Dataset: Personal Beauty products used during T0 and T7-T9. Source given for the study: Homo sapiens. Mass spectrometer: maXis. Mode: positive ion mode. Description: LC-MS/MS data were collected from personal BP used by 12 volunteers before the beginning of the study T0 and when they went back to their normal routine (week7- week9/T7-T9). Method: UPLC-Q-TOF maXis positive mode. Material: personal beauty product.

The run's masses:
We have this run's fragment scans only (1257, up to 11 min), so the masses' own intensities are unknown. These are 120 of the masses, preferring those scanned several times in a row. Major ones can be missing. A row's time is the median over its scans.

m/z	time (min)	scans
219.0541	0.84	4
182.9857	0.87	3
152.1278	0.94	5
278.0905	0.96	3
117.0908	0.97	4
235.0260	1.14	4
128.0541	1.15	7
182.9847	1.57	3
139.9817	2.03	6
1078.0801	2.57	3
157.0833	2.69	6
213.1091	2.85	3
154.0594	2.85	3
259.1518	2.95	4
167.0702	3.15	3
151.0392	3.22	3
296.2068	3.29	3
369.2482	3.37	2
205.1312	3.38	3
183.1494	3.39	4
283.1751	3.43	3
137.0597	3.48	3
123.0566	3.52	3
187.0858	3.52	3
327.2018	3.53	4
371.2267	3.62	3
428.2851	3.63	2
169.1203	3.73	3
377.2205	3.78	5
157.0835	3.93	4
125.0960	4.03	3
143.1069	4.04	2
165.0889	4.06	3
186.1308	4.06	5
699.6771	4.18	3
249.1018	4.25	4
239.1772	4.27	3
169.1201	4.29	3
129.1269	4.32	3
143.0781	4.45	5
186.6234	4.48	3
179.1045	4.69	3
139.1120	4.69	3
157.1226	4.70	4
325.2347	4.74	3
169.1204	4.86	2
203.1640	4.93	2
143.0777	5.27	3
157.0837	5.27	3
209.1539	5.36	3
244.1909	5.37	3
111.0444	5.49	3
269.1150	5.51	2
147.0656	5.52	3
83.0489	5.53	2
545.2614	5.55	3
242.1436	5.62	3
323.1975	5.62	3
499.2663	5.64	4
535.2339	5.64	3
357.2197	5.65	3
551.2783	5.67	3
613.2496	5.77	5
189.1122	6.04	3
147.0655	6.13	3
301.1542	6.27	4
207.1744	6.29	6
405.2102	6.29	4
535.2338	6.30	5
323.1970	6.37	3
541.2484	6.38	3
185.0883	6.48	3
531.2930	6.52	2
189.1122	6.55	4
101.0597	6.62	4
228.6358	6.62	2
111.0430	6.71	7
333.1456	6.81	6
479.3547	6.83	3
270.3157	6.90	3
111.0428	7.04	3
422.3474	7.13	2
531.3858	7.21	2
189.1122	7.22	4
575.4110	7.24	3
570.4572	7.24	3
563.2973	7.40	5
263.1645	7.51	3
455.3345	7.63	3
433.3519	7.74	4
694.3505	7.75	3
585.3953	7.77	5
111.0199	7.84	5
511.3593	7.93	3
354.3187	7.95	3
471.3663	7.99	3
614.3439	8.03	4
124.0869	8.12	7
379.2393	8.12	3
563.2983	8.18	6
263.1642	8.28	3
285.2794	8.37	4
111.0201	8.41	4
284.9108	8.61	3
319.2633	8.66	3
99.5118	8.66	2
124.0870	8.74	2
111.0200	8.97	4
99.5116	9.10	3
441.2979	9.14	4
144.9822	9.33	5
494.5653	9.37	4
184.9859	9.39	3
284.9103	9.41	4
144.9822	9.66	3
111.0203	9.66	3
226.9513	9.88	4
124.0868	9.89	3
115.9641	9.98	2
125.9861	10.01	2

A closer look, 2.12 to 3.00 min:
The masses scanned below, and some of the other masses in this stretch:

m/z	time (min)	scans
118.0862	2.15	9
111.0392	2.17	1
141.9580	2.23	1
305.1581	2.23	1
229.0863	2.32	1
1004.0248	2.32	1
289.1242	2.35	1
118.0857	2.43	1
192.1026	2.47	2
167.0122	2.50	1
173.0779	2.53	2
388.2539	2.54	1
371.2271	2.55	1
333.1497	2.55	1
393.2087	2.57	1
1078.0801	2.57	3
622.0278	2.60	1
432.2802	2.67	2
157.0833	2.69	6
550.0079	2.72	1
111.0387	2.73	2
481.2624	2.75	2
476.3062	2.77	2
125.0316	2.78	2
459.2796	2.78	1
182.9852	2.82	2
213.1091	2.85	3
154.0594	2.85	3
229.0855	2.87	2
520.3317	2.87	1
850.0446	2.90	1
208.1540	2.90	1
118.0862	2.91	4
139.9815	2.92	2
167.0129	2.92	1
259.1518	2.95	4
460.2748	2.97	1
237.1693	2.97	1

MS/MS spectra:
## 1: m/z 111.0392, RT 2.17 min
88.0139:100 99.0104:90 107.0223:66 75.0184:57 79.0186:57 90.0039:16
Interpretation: Neutral losses: 2 H2O to 75.0184.

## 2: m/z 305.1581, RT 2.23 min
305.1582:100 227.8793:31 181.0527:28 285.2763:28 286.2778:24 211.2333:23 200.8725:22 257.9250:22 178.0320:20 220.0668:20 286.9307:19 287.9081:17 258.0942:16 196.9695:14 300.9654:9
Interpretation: Ion formula probably C12H26NaO7+. This ion alone may not settle the call. Some main peaks are unassigned, so the spectrum may be mixed.

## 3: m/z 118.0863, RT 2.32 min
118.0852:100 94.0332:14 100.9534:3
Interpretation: Ion formula probably C5H12NO2+. This scan alone may not settle the call.

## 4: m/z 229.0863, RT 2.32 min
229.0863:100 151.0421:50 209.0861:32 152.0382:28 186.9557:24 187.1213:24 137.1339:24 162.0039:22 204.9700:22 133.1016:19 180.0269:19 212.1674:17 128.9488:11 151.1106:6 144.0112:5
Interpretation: The ion is C14H13O3+. This scan alone may not settle the call. Some main peaks are unassigned, so the spectrum may be mixed.

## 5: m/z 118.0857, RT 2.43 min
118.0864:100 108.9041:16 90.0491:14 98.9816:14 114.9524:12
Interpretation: Ion formula probably C5H12NO2+.

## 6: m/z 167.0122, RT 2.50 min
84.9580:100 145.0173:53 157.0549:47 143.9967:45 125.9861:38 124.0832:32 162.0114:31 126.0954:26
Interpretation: Reads as inorganic or metal-containing ion. (p = 0.80)

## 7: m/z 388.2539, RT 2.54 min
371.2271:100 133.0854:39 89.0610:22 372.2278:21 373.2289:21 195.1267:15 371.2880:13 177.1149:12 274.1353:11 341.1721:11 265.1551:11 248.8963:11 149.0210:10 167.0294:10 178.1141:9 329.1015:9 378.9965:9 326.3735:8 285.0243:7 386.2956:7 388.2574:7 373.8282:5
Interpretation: [M+NH4]+ of C16H34O9, probably Octaethylene glycol, OCCOCCOCCOCCOCCOCCOCCOCCO. This scan alone may not settle the call. (p = 0.79).
Assigned peaks: 89.0610 C4H9O2+ (*CCOCCO) | 133.0854 C6H13O3+ (*CCOCCOCCO) | 371.2271 C16H35O9+ loss of NH3 | 388.2574 C16H38NO9+ (precursor)
Ranked candidates for C16H34O9 [M+NH4]+: Octaethylene glycol, OCCOCCOCCOCCOCCOCCOCCOCCO, p=0.79 | not listed, p=0.21

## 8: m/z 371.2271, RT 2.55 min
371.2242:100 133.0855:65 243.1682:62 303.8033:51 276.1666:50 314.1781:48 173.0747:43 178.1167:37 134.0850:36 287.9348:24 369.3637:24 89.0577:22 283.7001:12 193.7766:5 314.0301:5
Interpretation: Elutes with scan 7, and the two masses fit one molecule, C16H34O9, as [M+NH4]+ there and [M+H]+ here. That would make the ion C16H35O9+.

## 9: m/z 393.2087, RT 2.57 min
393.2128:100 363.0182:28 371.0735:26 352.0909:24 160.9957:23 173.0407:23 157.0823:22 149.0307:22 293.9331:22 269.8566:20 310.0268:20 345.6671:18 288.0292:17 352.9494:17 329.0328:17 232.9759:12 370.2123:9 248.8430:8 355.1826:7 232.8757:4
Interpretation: Elutes with scan 7, and the two masses fit one molecule, C16H34O9, as [M+NH4]+ there and [M+Na]+ here. The ion is then C16H34NaO9+.

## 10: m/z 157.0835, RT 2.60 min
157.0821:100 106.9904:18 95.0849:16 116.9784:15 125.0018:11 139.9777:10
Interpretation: Ion formula probably C6H14NaO3+. This ion alone may not settle the call.

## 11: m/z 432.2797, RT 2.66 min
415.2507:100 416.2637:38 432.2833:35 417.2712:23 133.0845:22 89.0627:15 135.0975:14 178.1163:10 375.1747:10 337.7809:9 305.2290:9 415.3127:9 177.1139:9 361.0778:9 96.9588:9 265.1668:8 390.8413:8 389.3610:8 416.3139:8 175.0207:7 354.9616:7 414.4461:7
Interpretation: Ion formula probably C18H42NO10+. This ion alone may not settle the call. (p = 0.78).
Assigned peaks: 133.0845 C6H13O3+ | 415.2507 C18H39O10+ loss of NH3 | 432.2833 C18H42NO10+ (precursor)

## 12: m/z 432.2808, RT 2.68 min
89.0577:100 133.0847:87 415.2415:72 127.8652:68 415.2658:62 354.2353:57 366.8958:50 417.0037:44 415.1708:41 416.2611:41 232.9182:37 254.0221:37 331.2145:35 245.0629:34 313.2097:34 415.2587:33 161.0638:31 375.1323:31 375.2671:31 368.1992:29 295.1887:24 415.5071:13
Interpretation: The ion is C18H42NO10+. This scan alone may not settle the call. Some main peaks are unassigned, so the spectrum may be mixed.

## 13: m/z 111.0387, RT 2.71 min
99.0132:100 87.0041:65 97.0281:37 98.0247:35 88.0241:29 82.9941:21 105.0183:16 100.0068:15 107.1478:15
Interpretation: Unknown.

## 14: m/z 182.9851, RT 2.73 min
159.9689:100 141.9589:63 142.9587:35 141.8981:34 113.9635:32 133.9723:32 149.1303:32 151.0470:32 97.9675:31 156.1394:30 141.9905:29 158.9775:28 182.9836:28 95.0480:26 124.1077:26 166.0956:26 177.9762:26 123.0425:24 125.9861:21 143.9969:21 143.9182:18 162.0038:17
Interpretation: Reads as inorganic or metal-containing ion. This scan alone may not settle the call. (p = 0.78)

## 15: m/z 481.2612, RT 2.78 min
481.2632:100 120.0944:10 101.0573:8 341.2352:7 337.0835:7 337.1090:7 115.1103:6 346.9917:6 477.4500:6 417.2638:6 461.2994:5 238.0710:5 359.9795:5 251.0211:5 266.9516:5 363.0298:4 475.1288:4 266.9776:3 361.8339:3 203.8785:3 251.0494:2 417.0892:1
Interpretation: The ion is C20H42NaO11+. This ion alone may not settle the call.

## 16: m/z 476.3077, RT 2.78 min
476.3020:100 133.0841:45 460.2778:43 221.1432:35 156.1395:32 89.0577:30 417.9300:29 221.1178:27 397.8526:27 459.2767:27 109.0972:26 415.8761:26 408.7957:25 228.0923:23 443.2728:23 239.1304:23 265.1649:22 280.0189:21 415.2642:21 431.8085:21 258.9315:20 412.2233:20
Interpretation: Ion formula probably C20H46NO11+.

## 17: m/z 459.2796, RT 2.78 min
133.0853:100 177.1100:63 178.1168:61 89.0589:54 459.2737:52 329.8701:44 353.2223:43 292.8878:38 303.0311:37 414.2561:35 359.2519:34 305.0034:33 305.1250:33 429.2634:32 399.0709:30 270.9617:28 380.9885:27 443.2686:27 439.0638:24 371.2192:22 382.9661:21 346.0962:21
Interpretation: Neutral losses: CH3NO to 414.2561. Low-mass fragments fit 89.0589 C4H9O2+.

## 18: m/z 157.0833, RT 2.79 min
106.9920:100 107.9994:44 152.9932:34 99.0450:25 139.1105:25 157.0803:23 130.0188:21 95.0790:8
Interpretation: Ion formula probably C6H14NaO3+. This ion alone may not settle the call. Some main peaks are unassigned, so the spectrum may be mixed.

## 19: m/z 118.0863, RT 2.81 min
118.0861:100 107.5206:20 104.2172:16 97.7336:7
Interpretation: Ion formula probably C5H12NO2+. This scan alone may not settle the call.

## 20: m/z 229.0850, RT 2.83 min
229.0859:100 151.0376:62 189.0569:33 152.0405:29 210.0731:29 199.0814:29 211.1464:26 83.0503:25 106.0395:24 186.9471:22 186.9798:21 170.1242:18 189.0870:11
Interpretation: The ion is C14H13O3+. This scan alone may not settle the call. Some main peaks are unassigned, so the spectrum may be mixed.

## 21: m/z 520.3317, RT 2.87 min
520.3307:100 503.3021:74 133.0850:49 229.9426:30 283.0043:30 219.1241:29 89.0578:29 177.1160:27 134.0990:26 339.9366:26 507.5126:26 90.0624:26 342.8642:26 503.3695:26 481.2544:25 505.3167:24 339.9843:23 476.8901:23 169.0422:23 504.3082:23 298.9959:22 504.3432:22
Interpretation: Ion formula probably C22H50NO12+. Some main peaks are unassigned, so the spectrum may be mixed.

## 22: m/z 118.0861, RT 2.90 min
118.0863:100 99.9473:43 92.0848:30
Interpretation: Ion formula probably C5H12NO2+. This scan alone may not settle the call.

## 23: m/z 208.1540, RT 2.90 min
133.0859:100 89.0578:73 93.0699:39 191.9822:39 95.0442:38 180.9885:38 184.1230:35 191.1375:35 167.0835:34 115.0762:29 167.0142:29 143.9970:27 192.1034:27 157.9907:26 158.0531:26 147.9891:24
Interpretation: Unknown.

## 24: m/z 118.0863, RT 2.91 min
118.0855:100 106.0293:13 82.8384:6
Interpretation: Ion formula probably C5H12NO2+. This scan alone may not settle the call.

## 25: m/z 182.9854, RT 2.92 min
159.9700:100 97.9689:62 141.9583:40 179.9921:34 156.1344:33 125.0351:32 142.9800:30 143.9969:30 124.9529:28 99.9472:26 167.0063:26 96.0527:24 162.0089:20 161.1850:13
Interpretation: Reads as inorganic or metal-containing ion. This scan alone may not settle the call. (p = 0.78)

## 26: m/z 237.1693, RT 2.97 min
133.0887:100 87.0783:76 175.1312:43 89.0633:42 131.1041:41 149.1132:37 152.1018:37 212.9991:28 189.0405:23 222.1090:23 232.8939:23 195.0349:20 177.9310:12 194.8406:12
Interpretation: Ion formula probably C11H25O5+. Some main peaks are unassigned, so the spectrum may be mixed.

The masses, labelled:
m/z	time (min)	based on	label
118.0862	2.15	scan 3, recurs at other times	tentatively C5H12NO2+ (perhaps background, or a peak's tail)
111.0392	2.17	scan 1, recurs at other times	unknown (perhaps background, or a peak's tail)
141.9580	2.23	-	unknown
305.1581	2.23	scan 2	tentatively C12H26NaO7+ (the spectrum may be mixed)
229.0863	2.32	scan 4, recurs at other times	probably C14H13O3+ (the spectrum may be mixed) (perhaps background, or a peak's tail)
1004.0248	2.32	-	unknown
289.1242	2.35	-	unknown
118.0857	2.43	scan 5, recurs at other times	tentatively C5H12NO2+ (perhaps background, or a peak's tail)
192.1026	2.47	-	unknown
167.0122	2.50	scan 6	probably an inorganic or metal-containing ion
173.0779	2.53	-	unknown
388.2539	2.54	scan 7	likely Octaethylene glycol, C16H34O9 [M+NH4]+, usually a lab contaminant
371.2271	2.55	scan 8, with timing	probably [M+H]+ of the molecule that gives 388.2539 (likely Octaethylene glycol), usually a lab contaminant
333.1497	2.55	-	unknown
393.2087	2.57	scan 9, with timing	probably [M+Na]+ of the molecule that gives 388.2539 (likely Octaethylene glycol), usually a lab contaminant
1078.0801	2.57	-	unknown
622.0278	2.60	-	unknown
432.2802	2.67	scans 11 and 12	tentatively C18H42NO10+
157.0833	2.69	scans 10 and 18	tentatively C6H14NaO3+
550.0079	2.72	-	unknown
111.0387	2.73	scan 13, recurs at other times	unknown (perhaps background, or a peak's tail)
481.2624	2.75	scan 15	probably C20H42NaO11+
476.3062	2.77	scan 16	tentatively C20H46NO11+
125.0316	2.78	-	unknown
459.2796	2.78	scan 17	unknown
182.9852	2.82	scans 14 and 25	probably an inorganic or metal-containing ion
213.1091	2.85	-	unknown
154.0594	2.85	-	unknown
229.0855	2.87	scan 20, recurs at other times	probably C14H13O3+ (the spectrum may be mixed) (perhaps background, or a peak's tail)
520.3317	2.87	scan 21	tentatively C22H50NO12+ (the spectrum may be mixed)
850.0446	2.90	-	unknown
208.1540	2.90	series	probably an ethoxylated polymer, in a series 44.026 Da apart in neutral mass
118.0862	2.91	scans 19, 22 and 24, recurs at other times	tentatively C5H12NO2+ (perhaps background, or a peak's tail)
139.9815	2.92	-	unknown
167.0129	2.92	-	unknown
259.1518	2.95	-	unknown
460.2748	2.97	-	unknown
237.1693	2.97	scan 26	tentatively C11H25O5+ (the spectrum may be mixed)

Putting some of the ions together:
- At 2.54 min, 3 masses probably come from one molecule, likely Octaethylene glycol (C16H34O9), usually a lab contaminant: 388.2539 [M+NH4]+, 371.2271 [M+H]+ and 393.2087 [M+Na]+.